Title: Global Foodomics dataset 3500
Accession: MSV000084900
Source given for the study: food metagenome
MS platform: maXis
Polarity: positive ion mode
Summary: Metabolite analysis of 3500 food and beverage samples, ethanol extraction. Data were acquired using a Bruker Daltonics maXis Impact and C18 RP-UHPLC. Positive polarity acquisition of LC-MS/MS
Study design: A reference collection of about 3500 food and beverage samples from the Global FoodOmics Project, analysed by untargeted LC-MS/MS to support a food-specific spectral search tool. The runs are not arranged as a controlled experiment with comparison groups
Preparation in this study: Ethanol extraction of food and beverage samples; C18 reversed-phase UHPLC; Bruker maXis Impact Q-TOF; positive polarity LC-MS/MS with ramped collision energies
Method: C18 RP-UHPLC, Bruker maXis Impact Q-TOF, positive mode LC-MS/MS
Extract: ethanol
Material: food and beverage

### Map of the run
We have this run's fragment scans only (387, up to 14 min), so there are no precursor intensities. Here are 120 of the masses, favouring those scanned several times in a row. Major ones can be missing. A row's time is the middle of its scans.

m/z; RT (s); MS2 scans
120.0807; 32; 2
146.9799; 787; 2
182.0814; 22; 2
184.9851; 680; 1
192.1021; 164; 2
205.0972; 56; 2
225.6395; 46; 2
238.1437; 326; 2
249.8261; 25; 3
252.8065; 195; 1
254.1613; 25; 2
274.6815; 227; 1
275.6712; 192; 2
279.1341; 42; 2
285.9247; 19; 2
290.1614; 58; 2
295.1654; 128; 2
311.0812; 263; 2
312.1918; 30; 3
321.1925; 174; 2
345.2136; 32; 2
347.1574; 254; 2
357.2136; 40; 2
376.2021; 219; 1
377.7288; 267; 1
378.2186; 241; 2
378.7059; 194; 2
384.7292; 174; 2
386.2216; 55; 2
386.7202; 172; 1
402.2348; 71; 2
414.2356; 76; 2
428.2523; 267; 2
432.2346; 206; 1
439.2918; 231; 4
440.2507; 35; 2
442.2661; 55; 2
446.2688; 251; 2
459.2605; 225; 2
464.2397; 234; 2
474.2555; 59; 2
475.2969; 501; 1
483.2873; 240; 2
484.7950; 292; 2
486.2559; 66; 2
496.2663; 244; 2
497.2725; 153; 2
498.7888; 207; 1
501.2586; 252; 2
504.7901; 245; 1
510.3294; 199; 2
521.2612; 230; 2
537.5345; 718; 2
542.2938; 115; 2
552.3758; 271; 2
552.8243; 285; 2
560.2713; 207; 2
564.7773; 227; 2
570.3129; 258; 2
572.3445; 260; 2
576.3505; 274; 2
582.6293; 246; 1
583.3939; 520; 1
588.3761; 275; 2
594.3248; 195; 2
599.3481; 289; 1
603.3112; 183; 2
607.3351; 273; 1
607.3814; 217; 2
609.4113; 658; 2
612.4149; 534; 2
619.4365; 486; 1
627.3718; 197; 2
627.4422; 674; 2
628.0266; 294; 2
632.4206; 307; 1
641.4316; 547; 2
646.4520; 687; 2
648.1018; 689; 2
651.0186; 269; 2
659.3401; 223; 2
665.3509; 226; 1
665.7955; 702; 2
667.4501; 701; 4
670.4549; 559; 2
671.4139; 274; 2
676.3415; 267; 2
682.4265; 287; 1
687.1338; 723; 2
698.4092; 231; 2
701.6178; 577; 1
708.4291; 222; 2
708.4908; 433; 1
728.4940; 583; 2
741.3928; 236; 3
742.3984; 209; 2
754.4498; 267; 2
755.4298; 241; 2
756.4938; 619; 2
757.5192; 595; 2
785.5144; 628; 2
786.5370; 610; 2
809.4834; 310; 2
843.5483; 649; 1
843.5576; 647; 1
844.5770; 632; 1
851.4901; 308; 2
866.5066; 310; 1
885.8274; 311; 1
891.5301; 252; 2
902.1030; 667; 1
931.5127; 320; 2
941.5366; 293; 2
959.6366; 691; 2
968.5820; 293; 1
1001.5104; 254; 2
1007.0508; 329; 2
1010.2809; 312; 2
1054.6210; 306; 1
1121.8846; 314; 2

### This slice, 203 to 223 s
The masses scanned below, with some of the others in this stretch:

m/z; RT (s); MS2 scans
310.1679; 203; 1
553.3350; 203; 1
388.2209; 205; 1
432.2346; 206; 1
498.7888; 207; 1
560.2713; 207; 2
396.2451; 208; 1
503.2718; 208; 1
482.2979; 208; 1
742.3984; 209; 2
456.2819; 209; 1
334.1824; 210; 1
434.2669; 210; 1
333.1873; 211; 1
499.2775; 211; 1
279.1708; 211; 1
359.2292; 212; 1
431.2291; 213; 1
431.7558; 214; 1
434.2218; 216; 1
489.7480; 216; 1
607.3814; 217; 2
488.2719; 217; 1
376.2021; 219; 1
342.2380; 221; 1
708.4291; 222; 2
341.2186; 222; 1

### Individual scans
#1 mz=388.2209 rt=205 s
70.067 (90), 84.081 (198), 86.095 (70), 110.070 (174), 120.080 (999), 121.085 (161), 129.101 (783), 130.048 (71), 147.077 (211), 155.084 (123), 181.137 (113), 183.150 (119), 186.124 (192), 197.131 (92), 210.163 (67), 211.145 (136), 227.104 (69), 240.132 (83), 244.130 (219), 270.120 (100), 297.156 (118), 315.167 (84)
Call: Mass differences fit C3H9NO2 to 297.156. Small ions: 120.080 C8H10N+. Possible markers: 120.080 (phenylalanine immonium). Formula: undetermined. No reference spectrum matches.

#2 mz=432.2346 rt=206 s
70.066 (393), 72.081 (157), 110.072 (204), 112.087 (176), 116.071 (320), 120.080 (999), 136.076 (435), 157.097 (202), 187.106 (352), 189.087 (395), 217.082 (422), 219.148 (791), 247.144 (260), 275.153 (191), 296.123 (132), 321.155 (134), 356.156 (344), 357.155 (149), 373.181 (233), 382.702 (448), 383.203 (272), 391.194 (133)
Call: Small ions: 157.097 C7H13N2O2+, 120.080 C8H10N+, 112.087 C5H10N3+, 72.081 C4H10N+. Possible markers: 120.080 (phenylalanine immonium). Formula: undetermined. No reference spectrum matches.

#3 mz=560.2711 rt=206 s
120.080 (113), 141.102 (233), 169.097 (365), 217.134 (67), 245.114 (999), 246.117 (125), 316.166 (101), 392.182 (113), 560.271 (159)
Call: Likely CC(N)C(=O)N1CCCC1C(=O)NC(Cc1ccccc1)C(=O)N1CCCC1C(=O)NC(CCC(=O)O)C(=O)O or a close isomer (C27H37N5O8, [M+H]+). (p = 0.78). Class: Polypeptides.
Peak assignments: 120.080 C8H10N+; 141.102 C7H13N2O+; 169.097 C8H13N2O2+; 217.134 C13H17N2O+; 245.114 C10H17N2O5+; 316.166 C17H22N3O3+; 392.182 C19H26N3O6+; 560.271 C27H38N5O8+ (precursor)

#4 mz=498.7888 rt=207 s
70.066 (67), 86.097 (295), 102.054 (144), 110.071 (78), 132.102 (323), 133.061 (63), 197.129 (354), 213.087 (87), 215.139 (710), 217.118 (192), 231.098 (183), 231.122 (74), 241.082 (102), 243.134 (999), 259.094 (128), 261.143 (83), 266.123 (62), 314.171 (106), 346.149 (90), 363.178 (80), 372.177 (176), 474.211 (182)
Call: Small ions: 132.102 C6H14NO2+, 110.071 C5H8N3+, 86.097 C5H12N+. Possible markers: 86.097 (leucine or isoleucine immonium). Formula: undetermined. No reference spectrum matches.

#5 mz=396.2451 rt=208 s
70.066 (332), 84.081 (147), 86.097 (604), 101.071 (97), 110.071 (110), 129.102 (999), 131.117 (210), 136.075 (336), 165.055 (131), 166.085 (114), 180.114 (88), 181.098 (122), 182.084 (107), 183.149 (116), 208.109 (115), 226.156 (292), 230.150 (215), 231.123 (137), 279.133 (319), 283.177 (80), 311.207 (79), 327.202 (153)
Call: Small ions: 129.102 C6H13N2O+, 110.071 C5H8N3+, 101.071 C4H9N2O+, 86.097 C5H12N+, 84.081 C5H10N+. Possible markers: 86.097 (leucine or isoleucine immonium). Formula: undetermined. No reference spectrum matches.

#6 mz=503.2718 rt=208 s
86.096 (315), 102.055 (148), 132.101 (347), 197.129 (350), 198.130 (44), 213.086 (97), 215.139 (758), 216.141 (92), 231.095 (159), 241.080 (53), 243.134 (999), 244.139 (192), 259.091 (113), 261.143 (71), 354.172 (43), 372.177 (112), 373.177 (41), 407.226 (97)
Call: [M+H]+ of C22H38N4O9; a weak lead is CC(C)CC(N)C(=O)NC(CCC(=O)O)C(=O)NC(CCC(=O)O)C(=O)NC(CC(C)C)C(=O)O or something close to it. (p = 0.52). Class: Polypeptides.
Peak assignments: 86.096 C5H12N+; 102.055 C4H8NO2+; 132.101 C6H14NO2+; 197.129 C10H17N2O2+; 215.139 C10H19N2O3+; 243.134 C11H19N2O4+
Ranked candidates for C22H38N4O9 [M+H]+: CC(C)CC(N)C(=O)NC(CCC(=O)O)C(=O)NC(CCC(=O)O)C(=O)NC(CC(C)C)C(=O)O, p=34%; something else, p=66%

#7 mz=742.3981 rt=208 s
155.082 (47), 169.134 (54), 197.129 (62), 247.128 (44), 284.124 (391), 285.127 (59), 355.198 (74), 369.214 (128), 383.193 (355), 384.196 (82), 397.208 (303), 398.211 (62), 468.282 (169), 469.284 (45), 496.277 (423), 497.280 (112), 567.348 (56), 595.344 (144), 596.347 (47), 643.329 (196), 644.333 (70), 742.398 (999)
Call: [M+H]+ of C33H55N7O12; a weak lead is CCC(C)C(NC(=O)C(CCC(=O)O)NC(=O)CNC(=O)C1CCCN1C(=O)C(N)C(C)C)C(=O)NC(C(=O)NC(CCC(=O)O)C(=O)O)C(C)C or something close to it. (p = 0.62).
Peak assignments: 155.082 C7H11N2O2+; 169.134 C9H17N2O+; 197.129 C10H17N2O2+; 247.128 C10H19N2O5+; 284.124 C12H18N3O5+; 355.198 C16H27N4O5+; 369.214 C17H29N4O5+; 383.193 C17H27N4O6+; 397.208 C18H29N4O6+; 468.282 C22H38N5O6+; 496.277 C23H38N5O7+; 643.329 C28H47N6O11+ loss of C5H9NO; 742.398 C33H56N7O12+ (precursor)

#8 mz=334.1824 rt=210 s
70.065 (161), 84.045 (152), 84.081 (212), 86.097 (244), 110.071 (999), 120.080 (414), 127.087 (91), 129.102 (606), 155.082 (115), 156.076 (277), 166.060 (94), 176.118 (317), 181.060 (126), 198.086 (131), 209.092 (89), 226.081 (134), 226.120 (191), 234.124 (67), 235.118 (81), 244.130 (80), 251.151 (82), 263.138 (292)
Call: Small ions: 129.102 C6H13N2O+, 120.080 C8H10N+, 110.071 C5H8N3+, 86.097 C5H12N+, 84.081 C5H10N+, 70.065 C4H8N+. Possible markers: 120.080 (phenylalanine immonium), 110.071 (histidine immonium), 86.097 (leucine or isoleucine immonium). Formula: undetermined. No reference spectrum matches.

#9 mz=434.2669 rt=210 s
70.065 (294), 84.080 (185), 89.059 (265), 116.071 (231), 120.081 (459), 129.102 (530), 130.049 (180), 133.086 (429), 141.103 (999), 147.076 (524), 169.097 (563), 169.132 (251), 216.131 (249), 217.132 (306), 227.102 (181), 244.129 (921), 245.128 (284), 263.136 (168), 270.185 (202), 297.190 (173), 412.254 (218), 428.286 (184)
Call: Small ions: 169.097 C8H13N2O2+, 147.076 C5H11N2O3+, 133.086 C6H13O3+, 129.102 C6H13N2O+, 120.081 C8H10N+, 89.059 C4H9O2+, 84.080 C5H10N+, 70.065 C4H8N+. Possible markers: 133.086 (polyethylene glycol unit), 120.081 (phenylalanine immonium), 89.059 (polyethylene glycol unit). Formula: undetermined. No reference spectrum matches.

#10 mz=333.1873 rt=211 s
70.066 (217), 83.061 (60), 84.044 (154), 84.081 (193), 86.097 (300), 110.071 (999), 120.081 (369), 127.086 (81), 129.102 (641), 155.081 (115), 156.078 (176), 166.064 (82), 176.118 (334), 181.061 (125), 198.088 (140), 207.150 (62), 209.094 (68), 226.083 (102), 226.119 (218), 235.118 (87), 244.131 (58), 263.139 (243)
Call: Small ions: 155.081 C7H11N2O2+, 129.102 C6H13N2O+, 127.086 C6H11N2O+, 120.081 C8H10N+, 110.071 C5H8N3+, 86.097 C5H12N+, 84.044 C4H6NO+, 83.061 C4H7N2+. Possible markers: 120.081 (phenylalanine immonium), 110.071 (histidine immonium), 86.097 (leucine or isoleucine immonium). Formula: undetermined. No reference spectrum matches.

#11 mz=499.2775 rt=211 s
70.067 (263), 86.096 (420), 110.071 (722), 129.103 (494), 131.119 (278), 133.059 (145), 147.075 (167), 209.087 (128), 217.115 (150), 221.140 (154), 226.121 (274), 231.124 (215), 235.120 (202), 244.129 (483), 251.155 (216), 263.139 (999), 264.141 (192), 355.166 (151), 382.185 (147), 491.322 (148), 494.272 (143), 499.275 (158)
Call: Small ions: 110.071 C5H8N3+, 86.096 C5H12N+. Possible markers: 110.071 (histidine immonium), 86.096 (leucine or isoleucine immonium). Formula: undetermined. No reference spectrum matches.

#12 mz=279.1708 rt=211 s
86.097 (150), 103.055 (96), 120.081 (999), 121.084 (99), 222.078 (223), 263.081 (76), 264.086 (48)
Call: [M+H]+ of C15H22N2O3; a weak lead is H-Ile-Phe, CCC(C)C(N)C(=O)NC(Cc1ccccc1)C(=O)O or something close to it. (p = 0.53). Class: Carboxylic acids and derivatives. A better scan would help confirm this.
Peak assignments: 86.097 C5H12N+; 120.081 C8H10N+
Ranked candidates for C15H22N2O3 [M+H]+: H-Ile-Phe, CCC(C)C(N)C(=O)NC(Cc1ccccc1)C(=O)O, p=24%; H-Leu-Phe-OH, CC(C)CC(N)C(=O)NC(Cc1ccccc1)C(=O)O, p=6%; something else, p=70%

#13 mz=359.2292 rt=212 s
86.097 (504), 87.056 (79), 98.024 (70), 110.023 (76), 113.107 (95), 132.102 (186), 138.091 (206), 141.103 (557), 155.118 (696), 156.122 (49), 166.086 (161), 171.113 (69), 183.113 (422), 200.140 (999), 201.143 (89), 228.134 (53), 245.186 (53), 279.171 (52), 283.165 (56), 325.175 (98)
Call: C16H31N4O5+; most likely C16H30N4O5 as [M+H]+. No structure assigned. (p = 1.00). Class: Polypeptides.
Peak assignments: 86.097 C5H12N+; 87.056 C3H7N2O+; 98.024 C4H4NO2+; 110.023 C5H4NO2+; 113.107 C6H13N2+; 132.102 C6H14NO2+; 138.091 C8H12NO+; 141.103 C7H13N2O+; 155.118 C8H15N2O+; 166.086 C9H12NO2+; 171.113 C8H15N2O2+; 183.113 C9H15N2O2+; 200.140 C9H18N3O2+; 228.134 C10H18N3O3+; 245.186 C12H25N2O3+; 279.171 C15H23N2O3+; 283.165 C14H23N2O4+ loss of C2H8N2O

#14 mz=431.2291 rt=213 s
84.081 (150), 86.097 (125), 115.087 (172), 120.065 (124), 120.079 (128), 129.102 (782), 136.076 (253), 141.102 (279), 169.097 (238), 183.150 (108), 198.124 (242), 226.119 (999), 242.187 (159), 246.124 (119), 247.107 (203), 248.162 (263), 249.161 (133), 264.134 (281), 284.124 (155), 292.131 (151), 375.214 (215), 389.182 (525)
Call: C22H31N4O5+; most likely C22H30N4O5 as [M+H]+. No structure assigned. A better scan would help confirm this. (p = 0.87).
Peak assignments: 84.081 C5H10N+; 86.097 C5H12N+; 115.087 C5H11N2O+; 120.065 C4H10NO3+; 129.102 C6H13N2O+; 136.076 C8H10NO+; 141.102 C7H13N2O+; 169.097 C8H13N2O2+; 183.150 C10H19N2O+; 198.124 C9H16N3O2+; 226.119 C10H16N3O3+; 242.187 C12H24N3O2+; 246.124 C13H16N3O2+; 247.107 C13H15N2O3+; 264.134 C13H18N3O3+; 284.124 C12H18N3O5+; 292.131 C16H20O5+•; 389.182 C19H25N4O5+ loss of C3H6
Ranked candidates for C22H30N4O5 [M+H]+: CC1NC(C(=O)NC(C(=O)NC(C(=O)O)C(C)O)C(C)C)Cc2c1[nH]c1ccccc21 (in silico), p=17%; something else, p=83%

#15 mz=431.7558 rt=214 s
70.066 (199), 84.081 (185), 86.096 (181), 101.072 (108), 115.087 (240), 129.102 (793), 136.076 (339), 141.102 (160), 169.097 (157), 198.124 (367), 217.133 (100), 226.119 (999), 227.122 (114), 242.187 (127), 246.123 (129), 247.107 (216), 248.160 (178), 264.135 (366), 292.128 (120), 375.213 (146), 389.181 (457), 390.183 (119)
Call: Small ions: 169.097 C8H13N2O2+, 136.076 C8H10NO+, 115.087 C5H11N2O+, 86.096 C5H12N+, 84.081 C5H10N+. Possible markers: 136.076 (tyrosine immonium), 86.096 (leucine or isoleucine immonium), 84.081 (lysine or pipecolate immonium). Formula: undetermined. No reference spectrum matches.

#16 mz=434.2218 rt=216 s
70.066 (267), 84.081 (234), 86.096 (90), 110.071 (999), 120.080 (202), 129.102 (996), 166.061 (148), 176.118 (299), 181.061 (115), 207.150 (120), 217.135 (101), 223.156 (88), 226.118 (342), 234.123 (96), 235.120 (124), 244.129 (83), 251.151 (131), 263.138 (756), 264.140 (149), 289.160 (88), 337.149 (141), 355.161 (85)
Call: Small ions: 166.061 C7H8N3O2+, 129.102 C6H13N2O+, 110.071 C5H8N3+, 86.096 C5H12N+, 84.081 C5H10N+. Possible markers: 110.071 (histidine immonium), 84.081 (lysine or pipecolate immonium). Formula: undetermined. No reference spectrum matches.

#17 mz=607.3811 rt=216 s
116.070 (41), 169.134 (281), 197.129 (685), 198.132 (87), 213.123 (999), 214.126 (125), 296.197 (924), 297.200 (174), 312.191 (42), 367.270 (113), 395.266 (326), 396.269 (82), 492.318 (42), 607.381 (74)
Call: [M+H]+ of C30H50N6O7; a weak lead is CC(C)C(NC(=O)C1CCCN1)C(=O)NC(C(=O)NC(C(=O)N1CCCC1C(=O)N1CCCC1C(=O)O)C(C)C)C(C)C or something close to it. (p = 0.65). Class: Polypeptides.
Peak assignments: 116.070 C5H10NO2+; 169.134 C9H17N2O+; 197.129 C10H17N2O2+; 213.123 C10H17N2O3+; 296.197 C15H26N3O3+; 312.191 C15H26N3O4+; 367.270 C19H35N4O3+; 395.266 C20H35N4O4+; 492.318 C25H42N5O5+; 607.381 C30H51N6O7+ (precursor)

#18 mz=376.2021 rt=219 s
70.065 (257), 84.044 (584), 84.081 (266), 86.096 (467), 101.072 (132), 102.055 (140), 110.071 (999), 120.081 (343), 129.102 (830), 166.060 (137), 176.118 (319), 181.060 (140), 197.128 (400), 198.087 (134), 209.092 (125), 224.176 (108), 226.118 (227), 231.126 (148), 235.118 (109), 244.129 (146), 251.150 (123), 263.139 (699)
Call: Small ions: 129.102 C6H13N2O+, 120.081 C8H10N+, 110.071 C5H8N3+, 86.096 C5H12N+, 84.081 C5H10N+, 84.044 C4H6NO+, 70.065 C4H8N+. Possible markers: 120.081 (phenylalanine immonium), 110.071 (histidine immonium), 86.096 (leucine or isoleucine immonium). Formula: undetermined. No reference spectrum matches.

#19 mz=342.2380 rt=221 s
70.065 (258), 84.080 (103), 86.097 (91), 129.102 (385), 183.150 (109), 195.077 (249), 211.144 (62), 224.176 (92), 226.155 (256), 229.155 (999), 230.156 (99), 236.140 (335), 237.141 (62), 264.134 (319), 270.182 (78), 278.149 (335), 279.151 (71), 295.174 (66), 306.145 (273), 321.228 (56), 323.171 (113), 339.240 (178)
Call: Likely diprotin A, CCC(C)C(N)C(=O)N1CCCC1C(=O)NC(C(=O)O)C(C)CC or a close isomer (C17H31N3O4, [M+H]+). (p = 0.76).
Peak assignments: 70.065 C4H8N+; 84.080 C5H10N+; 86.097 C5H12N+; 129.102 C6H13N2O+; 183.150 C10H19N2O+; 211.144 C11H19N2O2+; 224.176 C12H22N3O+; 226.155 C11H20N3O2+; 229.155 C11H21N2O3+; 236.140 C14H20O3+•; 270.182 C13H24N3O3+ loss of C4H8O

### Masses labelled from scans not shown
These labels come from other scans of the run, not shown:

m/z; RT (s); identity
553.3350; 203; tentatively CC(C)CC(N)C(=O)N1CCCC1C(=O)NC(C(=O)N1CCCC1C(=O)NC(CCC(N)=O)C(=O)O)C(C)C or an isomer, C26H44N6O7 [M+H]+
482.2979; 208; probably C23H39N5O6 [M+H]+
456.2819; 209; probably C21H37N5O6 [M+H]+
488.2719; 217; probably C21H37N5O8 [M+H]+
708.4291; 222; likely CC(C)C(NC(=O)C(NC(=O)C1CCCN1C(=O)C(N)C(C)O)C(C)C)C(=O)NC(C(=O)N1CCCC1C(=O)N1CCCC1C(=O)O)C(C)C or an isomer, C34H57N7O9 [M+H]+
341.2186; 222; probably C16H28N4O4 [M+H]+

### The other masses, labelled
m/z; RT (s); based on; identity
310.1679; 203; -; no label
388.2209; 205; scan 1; no label
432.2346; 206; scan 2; no label
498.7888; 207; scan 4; no label
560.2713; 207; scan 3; likely CC(N)C(=O)N1CCCC1C(=O)NC(Cc1ccccc1)C(=O)N1CCCC1C(=O)NC(CCC(=O)O)C(=O)O or an isomer, C27H37N5O8 [M+H]+
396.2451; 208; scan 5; no label
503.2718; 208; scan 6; tentatively CC(C)CC(N)C(=O)NC(CCC(=O)O)C(=O)NC(CCC(=O)O)C(=O)NC(CC(C)C)C(=O)O or an isomer, C22H38N4O9 [M+H]+
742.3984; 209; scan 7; tentatively CCC(C)C(NC(=O)C(CCC(=O)O)NC(=O)CNC(=O)C1CCCN1C(=O)C(N)C(C)C)C(=O)NC(C(=O)NC(CCC(=O)O)C(=O)O)C(C)C or an isomer, C33H55N7O12 [M+H]+
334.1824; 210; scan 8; no label
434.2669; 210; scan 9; no label
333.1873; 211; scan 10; no label
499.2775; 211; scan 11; no label
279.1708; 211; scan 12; tentatively H-Ile-Phe or an isomer, C15H22N2O3 [M+H]+
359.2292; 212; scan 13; probably C16H30N4O5 [M+H]+
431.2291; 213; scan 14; probably C22H30N4O5 [M+H]+
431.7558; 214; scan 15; no label
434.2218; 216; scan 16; no label
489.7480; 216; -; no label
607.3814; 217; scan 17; tentatively CC(C)C(NC(=O)C1CCCN1)C(=O)NC(C(=O)NC(C(=O)N1CCCC1C(=O)N1CCCC1C(=O)O)C(C)C)C(C)C or an isomer, C30H50N6O7 [M+H]+
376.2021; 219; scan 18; no label
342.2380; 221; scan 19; likely diprotin A or an isomer, C17H31N3O4 [M+H]+